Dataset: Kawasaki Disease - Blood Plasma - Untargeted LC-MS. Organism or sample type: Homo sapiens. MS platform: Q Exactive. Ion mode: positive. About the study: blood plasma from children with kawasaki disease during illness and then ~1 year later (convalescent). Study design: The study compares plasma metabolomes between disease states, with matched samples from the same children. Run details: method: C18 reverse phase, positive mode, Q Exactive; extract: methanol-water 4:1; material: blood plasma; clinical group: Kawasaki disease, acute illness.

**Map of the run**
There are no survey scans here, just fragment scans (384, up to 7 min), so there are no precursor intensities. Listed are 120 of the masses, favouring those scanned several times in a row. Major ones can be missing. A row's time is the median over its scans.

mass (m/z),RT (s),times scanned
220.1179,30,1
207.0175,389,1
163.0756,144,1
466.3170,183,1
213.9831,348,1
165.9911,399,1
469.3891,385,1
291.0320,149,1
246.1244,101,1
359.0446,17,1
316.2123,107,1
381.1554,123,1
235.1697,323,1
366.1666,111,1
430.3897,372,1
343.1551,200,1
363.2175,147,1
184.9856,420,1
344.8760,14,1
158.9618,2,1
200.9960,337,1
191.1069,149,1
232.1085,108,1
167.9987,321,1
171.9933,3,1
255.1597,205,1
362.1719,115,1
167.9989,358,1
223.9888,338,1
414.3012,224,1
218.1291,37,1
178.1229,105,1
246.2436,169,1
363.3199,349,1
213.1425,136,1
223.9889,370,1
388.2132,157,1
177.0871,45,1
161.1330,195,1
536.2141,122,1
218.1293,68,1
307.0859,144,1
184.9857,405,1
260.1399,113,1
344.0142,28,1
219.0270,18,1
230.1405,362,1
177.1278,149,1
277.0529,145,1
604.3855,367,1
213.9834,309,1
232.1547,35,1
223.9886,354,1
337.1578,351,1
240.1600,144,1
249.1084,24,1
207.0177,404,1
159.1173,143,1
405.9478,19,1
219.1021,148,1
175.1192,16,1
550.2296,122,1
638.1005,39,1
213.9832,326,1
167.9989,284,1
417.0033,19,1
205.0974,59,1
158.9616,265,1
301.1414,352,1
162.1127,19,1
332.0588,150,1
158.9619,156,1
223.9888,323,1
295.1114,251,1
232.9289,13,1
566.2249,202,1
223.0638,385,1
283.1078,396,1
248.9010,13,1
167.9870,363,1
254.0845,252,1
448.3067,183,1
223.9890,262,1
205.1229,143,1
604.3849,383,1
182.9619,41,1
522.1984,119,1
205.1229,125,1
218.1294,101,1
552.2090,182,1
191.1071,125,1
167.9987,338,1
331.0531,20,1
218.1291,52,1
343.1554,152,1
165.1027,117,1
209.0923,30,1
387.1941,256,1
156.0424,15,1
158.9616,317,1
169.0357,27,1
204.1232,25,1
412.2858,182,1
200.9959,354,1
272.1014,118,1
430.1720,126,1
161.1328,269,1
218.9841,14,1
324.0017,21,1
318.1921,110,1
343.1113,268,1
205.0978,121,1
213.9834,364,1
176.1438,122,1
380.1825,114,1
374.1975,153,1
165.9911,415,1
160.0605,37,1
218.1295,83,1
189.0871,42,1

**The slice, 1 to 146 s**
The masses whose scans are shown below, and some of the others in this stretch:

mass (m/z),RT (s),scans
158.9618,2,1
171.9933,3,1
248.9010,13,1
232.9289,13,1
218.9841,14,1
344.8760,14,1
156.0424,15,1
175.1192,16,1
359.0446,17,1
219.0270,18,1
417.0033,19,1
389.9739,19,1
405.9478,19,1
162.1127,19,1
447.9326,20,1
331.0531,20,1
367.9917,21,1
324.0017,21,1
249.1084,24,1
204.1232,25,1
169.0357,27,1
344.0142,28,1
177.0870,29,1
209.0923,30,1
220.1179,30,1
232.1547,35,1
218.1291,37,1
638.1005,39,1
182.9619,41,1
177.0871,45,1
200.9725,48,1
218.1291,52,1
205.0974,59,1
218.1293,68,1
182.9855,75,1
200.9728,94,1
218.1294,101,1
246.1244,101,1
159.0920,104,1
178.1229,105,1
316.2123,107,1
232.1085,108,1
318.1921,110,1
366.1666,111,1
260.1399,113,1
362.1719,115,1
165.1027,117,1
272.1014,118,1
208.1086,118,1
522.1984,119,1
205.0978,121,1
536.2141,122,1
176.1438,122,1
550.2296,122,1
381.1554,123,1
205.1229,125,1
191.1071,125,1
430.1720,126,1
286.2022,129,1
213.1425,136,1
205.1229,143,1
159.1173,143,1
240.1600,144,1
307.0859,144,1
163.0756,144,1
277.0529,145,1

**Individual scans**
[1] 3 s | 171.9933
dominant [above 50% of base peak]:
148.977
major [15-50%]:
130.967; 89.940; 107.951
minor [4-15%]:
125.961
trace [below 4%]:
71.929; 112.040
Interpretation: Likely inorganic or metal-containing ion.

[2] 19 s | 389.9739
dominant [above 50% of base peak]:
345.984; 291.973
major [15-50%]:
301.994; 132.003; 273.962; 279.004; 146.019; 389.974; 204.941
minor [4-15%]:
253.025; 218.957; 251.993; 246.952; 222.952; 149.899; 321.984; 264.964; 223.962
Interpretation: Likely inorganic or metal-containing ion. A better scan would help confirm this.

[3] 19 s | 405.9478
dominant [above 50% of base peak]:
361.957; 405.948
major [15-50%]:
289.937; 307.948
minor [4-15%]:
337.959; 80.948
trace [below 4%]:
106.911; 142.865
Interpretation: Likely inorganic or metal-containing ion.

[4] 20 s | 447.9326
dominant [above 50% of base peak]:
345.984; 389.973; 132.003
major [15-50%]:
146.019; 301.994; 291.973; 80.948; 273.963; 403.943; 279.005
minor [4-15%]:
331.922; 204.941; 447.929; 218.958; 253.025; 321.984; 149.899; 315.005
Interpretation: Likely inorganic or metal-containing ion.

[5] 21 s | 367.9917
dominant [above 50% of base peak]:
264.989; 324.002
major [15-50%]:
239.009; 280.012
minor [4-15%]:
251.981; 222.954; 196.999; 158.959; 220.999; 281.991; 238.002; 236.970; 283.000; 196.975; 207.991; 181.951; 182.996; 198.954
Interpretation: Likely metal adduct ion.

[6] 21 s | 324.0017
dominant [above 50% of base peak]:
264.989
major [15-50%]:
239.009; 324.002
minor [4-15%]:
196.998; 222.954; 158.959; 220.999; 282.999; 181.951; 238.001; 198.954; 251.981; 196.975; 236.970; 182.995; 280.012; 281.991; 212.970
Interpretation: Likely iron adduct ion: FeC6H12N4O8+.

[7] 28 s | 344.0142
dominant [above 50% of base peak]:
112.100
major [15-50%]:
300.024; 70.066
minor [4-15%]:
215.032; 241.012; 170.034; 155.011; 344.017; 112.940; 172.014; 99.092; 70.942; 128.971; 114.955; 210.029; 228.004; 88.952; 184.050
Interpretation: Precursor loses CO2 to 300.024. No formula scored well. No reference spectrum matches.

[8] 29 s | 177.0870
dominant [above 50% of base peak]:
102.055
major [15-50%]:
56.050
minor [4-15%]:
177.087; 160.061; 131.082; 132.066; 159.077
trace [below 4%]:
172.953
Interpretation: [M+H]+ of C6H12N2O4, probably Ethylenediaminediacetic acid, O=C(O)CNCCNCC(=O)O.
Annotated peaks:
  m/z 56.050 C3H6N+ (loss of C3H7NO4)
  m/z 102.055 C4H8NO2+ (piece *CCNCC(=O)O)
  m/z 131.082 C5H11N2O2+ (loss of CH2O2)
  m/z 132.066 C5H10NO3+ (loss of CH3NO)
  m/z 159.077 C6H11N2O3+ (loss of H2O)
  m/z 160.061 C6H10NO4+ (loss of NH3)
  m/z 177.087 C6H13N2O4+ (precursor)
Candidates for C6H12N2O4 [M+H]+, with the chance of each:
  72% Ethylenediaminediacetic acid, O=C(O)CNCCNCC(=O)O
  11% 2-[2-aminoethyl(carboxymethyl)amino]acetic acid, NCCN(CC(=O)O)CC(=O)O
  17% none of these

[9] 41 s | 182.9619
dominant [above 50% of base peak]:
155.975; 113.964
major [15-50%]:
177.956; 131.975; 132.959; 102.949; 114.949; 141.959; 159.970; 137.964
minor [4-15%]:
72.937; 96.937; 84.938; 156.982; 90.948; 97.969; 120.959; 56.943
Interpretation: Likely inorganic or metal-containing ion.

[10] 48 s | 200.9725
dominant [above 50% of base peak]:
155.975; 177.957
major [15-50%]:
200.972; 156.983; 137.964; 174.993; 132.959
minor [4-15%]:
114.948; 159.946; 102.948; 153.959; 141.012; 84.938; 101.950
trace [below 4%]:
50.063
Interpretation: Likely inorganic or metal-containing ion.

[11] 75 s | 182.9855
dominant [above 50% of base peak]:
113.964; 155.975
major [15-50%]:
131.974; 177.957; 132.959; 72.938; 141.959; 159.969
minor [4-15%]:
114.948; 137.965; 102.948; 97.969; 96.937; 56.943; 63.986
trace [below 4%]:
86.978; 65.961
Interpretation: Likely inorganic or metal-containing ion.

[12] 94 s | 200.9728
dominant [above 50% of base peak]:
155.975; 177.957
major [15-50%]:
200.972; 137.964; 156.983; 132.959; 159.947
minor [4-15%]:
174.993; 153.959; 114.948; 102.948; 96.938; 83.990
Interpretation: Likely inorganic or metal-containing ion.

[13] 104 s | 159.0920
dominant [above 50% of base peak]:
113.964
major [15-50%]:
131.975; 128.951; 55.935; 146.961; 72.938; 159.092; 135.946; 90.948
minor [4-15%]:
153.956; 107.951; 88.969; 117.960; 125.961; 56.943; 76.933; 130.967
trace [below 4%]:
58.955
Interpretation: Ion formula probably C10H11N2+. Much of the strong signal is not assigned to this ion.

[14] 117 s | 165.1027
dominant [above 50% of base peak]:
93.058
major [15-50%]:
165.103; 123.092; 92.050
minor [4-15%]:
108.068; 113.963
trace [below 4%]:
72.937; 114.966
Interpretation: C9H13N2O+; most likely C9H12N2O as [M+H]+. No structure assigned.
Annotated peaks:
  m/z 92.050 C6H6N+ (loss of C3H7NO)
  m/z 93.058 C6H7N+•
  m/z 123.092 C7H11N2+ (loss of C2H2O)
  m/z 165.103 C9H13N2O+ (precursor)
Candidates for C9H12N2O [M+H]+, with the chance of each:
  48% N-methyl-N'-phenylacetohydrazide, CC(=O)N(C)Nc1ccccc1
  52% none of these

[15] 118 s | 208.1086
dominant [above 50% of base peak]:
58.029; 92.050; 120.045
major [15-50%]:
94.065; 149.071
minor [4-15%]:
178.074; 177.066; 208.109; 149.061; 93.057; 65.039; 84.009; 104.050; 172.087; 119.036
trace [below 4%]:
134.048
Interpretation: The ion is C10H14N3O2+.
Annotated peaks:
  m/z 58.029 C2H4NO+ (loss of C8H10N2O)
  m/z 65.039 C5H5+ (loss of C5H9N3O2)
  m/z 84.009 C3H2NO2+ (loss of C7H12N2)
  m/z 92.050 C6H6N+ (loss of C4H8N2O2)
  m/z 94.065 C6H8N+ (loss of C4H6N2O2)
  m/z 104.050 C7H6N+ (loss of C3H8N2O2)
  m/z 120.045 C7H6NO+ (loss of C3H8N2O)
  m/z 149.061 C9H9O2+ (loss of CH5N3)
  m/z 149.071 C8H9N2O+ (loss of C2H5NO)
  m/z 172.087 C10H10N3+ (loss of 2 H2O)
  m/z 177.066 C9H9N2O2+ (loss of CH5N)
  m/z 178.074 C9H10N2O2+•
  m/z 208.109 C10H14N3O2+ (precursor)

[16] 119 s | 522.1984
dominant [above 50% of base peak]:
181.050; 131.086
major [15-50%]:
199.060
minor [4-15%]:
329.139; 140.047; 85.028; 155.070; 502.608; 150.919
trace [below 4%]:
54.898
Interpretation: Ion formula probably C25H32NO11+.
Annotated peaks:
  m/z 85.028 C4H5O2+
  m/z 131.086 C10H11+
  m/z 140.047 C7H8O3+•
  m/z 155.070 C8H11O3+
  m/z 181.050 C9H9O4+
  m/z 199.060 C9H11O5+
  m/z 329.139 C19H21O5+ (loss of C6H11NO6)

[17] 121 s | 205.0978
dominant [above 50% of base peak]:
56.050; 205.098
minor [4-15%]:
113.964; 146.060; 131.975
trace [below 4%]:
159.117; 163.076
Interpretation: Tentatively 4-hydroxyantipyrine, Cc1c(O)c(=O)n(-c2ccccc2)n1C (C11H12N2O2, [M+H]+). Likely class: Azoles.
Annotated peaks:
  m/z 56.050 C3H6N+ (loss of C8H7NO2)
  m/z 146.060 C9H8NO+ (loss of C2H5NO)
  m/z 205.098 C11H13N2O2+ (precursor)
Candidates for C11H12N2O2 [M+H]+, with the chance of each:
  62% 4-hydroxyantipyrine, Cc1c(O)c(=O)n(-c2ccccc2)n1C
  38% none of these

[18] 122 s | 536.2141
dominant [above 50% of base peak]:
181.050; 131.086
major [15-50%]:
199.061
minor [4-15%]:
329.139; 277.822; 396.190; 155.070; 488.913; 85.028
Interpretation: Ion formula probably C26H34NO11+.
Annotated peaks:
  m/z 85.028 C4H5O2+
  m/z 131.086 C10H11+
  m/z 155.070 C8H11O3+
  m/z 181.050 C9H9O4+
  m/z 199.061 C9H11O5+
  m/z 329.139 C19H21O5+

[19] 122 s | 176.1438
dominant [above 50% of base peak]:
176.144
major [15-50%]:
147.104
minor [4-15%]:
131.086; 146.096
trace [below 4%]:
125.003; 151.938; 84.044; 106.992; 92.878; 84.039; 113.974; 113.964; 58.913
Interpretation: The ion is C12H18N+.
Annotated peaks:
  m/z 131.086 C10H11+ (loss of C2H7N)
  m/z 146.096 C10H12N+ (loss of C2H6)
  m/z 147.104 C10H13N+•
  m/z 176.144 C12H18N+ (precursor)

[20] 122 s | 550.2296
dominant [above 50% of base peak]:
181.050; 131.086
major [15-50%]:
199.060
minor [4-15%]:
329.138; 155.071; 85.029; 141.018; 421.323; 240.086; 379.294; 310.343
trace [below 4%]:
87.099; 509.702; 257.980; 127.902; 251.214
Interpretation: Ion formula probably C27H36NO11+.
Annotated peaks:
  m/z 85.029 C4H5O2+
  m/z 131.086 C10H11+
  m/z 141.018 C6H5O4+
  m/z 155.071 C8H11O3+
  m/z 181.050 C9H9O4+
  m/z 199.060 C9H11O5+
  m/z 240.086 C11H14NO5+
  m/z 329.138 C19H21O5+

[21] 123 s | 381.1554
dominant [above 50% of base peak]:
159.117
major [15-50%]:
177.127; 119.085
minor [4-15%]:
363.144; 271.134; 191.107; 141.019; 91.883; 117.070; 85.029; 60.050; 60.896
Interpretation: The ion is C19H25O8+.
Annotated peaks:
  m/z 85.029 C4H5O2+
  m/z 117.070 C9H9+
  m/z 119.085 C9H11+
  m/z 141.019 C6H5O4+
  m/z 159.117 C12H15+
  m/z 177.127 C12H17O+
  m/z 191.107 C12H15O2+ (loss of C7H10O6)
  m/z 271.134 C17H19O3+ (loss of C2H6O5)
  m/z 363.144 C19H23O7+ (loss of H2O)

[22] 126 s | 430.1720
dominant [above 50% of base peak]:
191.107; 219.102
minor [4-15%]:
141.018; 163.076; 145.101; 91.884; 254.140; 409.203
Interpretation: C19H28NO10+; most likely C19H24O10 as [M+NH4]+. No structure assigned.
Annotated peaks:
  m/z 141.018 C6H5O4+
  m/z 145.101 C11H13+
  m/z 163.076 C10H11O2+
  m/z 191.107 C12H15O2+
  m/z 219.102 C13H15O3+
  m/z 254.140 C13H20NO4+ (loss of C6H8O6)
Candidates for C19H24O10 [M+NH4]+, with the chance of each:
  35% CC(Cc1ccc(C(C)C(=O)OC2OC(C(=O)O)C(O)C(O)C2O)cc1)C(=O)O
  4% CC(Cc1ccc(C(C)C(=O)O)cc1)C(=O)OC1OC(C(=O)O)C(O)C(O)C1O (in silico)
  61% none of these

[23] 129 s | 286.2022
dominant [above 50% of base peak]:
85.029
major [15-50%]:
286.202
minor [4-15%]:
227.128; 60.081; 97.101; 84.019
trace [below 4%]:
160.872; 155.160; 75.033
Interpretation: Fragments are those of a acylcarnitine. Mass fits CAR 8:1, C15H27NO4, as [M+H]+.
Annotated peaks:
  m/z 60.081 C3H10N+
  m/z 85.029 C4H5O2+
  m/z 97.101 C7H13+ (loss of C8H15NO4)
  m/z 227.128 C12H19O4+ (loss of C3H9N)
  m/z 286.202 C15H28NO4+ (precursor)

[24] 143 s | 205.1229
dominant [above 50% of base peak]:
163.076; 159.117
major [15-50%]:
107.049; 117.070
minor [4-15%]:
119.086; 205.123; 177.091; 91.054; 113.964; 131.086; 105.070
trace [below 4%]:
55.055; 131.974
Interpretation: The ion is C13H17O2+.
Annotated peaks:
  m/z 91.054 C7H7+ (loss of C6H10O2)
  m/z 105.070 C8H9+ (loss of C5H8O2)
  m/z 107.049 C7H7O+ (loss of C6H10O)
  m/z 117.070 C9H9+ (loss of C4H8O2)
  m/z 119.086 C9H11+ (loss of C4H6O2)
  m/z 131.086 C10H11+ (loss of C3H6O2)
  m/z 159.117 C12H15+ (loss of CH2O2)
  m/z 163.076 C10H11O2+ (loss of C3H6)
  m/z 177.091 C11H13O2+ (loss of C2H4)
  m/z 205.123 C13H17O2+ (precursor)

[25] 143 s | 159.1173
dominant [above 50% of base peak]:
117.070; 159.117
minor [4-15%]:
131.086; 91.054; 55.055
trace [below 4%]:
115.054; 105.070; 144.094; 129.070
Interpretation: The ion is C12H15+. May be an in-source fragment.
Annotated peaks:
  m/z 55.055 C4H7+ (loss of C8H8)
  m/z 91.054 C7H7+ (loss of C5H8)
  m/z 117.070 C9H9+ (loss of C3H6)
  m/z 131.086 C10H11+ (loss of C2H4)
  m/z 159.117 C12H15+ (precursor)

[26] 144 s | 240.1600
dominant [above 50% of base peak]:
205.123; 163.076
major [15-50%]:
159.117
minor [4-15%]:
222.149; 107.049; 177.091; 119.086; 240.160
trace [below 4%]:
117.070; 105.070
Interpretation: [M+NH4]+ of C13H18O3, probably 2-Hydroxyibuprofen, CC(C(=O)O)c1ccc(CC(C)(C)O)cc1.
Annotated peaks:
  m/z 107.049 C7H7O+ (loss of C6H15NO2)
  m/z 119.086 C9H11+ (loss of C4H11NO3)
  m/z 159.117 C12H15+
  m/z 163.076 C10H11O2+ (piece *Cc1ccc(C(C)C(=O)O)cc1)
  m/z 177.091 C11H13O2+
  m/z 205.123 C13H17O2+ (loss of H2O + NH3)
  m/z 222.149 C13H20NO2+ (loss of H2O)
  m/z 240.160 C13H22NO3+ (precursor)
Candidates for C13H18O3 [M+NH4]+, with the chance of each:
  82% 2-Hydroxyibuprofen, CC(C(=O)O)c1ccc(CC(C)(C)O)cc1
  18% none of these

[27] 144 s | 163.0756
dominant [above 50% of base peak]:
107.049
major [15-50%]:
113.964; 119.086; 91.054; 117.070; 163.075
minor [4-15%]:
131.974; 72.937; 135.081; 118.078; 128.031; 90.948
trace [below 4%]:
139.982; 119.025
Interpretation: The ion is C10H11O2+. May be an in-source fragment.
Annotated peaks:
  m/z 91.054 C7H7+ (loss of C3H4O2)
  m/z 107.049 C7H7O+ (loss of C3H4O)
  m/z 117.070 C9H9+ (loss of CH2O2)
  m/z 119.086 C9H11+ (loss of CO2)
  m/z 135.081 C9H11O+ (loss of CO)
  m/z 163.075 C10H11O2+ (precursor)

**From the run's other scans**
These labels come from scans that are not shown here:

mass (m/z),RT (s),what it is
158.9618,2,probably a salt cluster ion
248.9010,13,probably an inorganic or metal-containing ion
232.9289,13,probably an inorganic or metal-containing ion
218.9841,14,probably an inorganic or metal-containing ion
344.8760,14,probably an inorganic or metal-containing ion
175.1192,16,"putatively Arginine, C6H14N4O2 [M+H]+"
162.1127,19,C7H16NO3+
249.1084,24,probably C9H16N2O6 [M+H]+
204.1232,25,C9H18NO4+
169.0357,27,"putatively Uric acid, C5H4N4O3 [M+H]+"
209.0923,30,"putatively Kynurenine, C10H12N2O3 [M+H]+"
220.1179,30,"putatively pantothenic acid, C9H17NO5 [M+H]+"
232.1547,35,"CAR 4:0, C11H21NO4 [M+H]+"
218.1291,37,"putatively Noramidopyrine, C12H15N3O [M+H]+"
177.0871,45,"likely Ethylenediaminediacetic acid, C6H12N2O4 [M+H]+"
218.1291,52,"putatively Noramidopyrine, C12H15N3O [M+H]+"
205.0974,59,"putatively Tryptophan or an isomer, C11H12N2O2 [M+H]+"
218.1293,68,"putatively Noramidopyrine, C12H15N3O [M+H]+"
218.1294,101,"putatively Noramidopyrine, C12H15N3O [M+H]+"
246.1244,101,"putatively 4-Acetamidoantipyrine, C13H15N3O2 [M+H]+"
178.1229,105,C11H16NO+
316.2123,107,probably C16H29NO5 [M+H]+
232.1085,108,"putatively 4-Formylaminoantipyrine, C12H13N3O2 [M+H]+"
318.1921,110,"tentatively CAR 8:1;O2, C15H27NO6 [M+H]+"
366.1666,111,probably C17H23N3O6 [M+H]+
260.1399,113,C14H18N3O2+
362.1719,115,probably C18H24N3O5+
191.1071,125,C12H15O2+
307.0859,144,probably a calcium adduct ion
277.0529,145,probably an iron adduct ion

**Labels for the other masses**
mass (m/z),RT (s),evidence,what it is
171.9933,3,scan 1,probably an inorganic or metal-containing ion
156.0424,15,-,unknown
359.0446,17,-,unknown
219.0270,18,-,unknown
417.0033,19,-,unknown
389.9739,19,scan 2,probably an inorganic or metal-containing ion
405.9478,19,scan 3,probably an inorganic or metal-containing ion
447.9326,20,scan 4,probably an inorganic or metal-containing ion
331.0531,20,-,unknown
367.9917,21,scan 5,probably a metal adduct ion
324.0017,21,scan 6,probably an iron adduct ion
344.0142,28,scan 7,unknown
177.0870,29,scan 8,"likely Ethylenediaminediacetic acid, C6H12N2O4 [M+H]+"
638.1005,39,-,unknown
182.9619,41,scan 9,probably an inorganic or metal-containing ion
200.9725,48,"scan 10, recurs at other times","probably an inorganic or metal-containing ion (perhaps background, or a peak's tail)"
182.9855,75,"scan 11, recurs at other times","probably an inorganic or metal-containing ion (perhaps background, or a peak's tail)"
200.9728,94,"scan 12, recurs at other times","probably an inorganic or metal-containing ion (perhaps background, or a peak's tail)"
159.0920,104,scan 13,tentatively C10H11N2+ (the spectrum may be mixed)
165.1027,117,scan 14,probably C9H12N2O [M+H]+
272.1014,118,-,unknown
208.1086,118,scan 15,C10H14N3O2+
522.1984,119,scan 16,tentatively C25H32NO11+
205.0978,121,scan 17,"tentatively 4-hydroxyantipyrine, C11H12N2O2 [M+H]+"
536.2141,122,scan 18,tentatively C26H34NO11+
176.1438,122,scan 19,C12H18N+
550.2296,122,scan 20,tentatively C27H36NO11+
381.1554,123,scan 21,C19H25O8+
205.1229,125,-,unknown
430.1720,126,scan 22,probably C19H24O10 [M+NH4]+
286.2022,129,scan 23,"CAR 8:1, C15H27NO4 [M+H]+"
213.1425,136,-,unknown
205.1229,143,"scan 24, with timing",probably [M+H-H2O]+ of the molecule that gives 240.1600 (likely 2-Hydroxyibuprofen)
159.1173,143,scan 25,C12H15+
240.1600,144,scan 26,"likely 2-Hydroxyibuprofen, C13H18O3 [M+NH4]+"
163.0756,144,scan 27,C10H11O2+

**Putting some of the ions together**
- At 144 s, 2 masses probably come from one molecule, likely 2-Hydroxyibuprofen (C13H18O3): 240.1600 [M+NH4]+ and 205.1229 [M+H-H2O]+.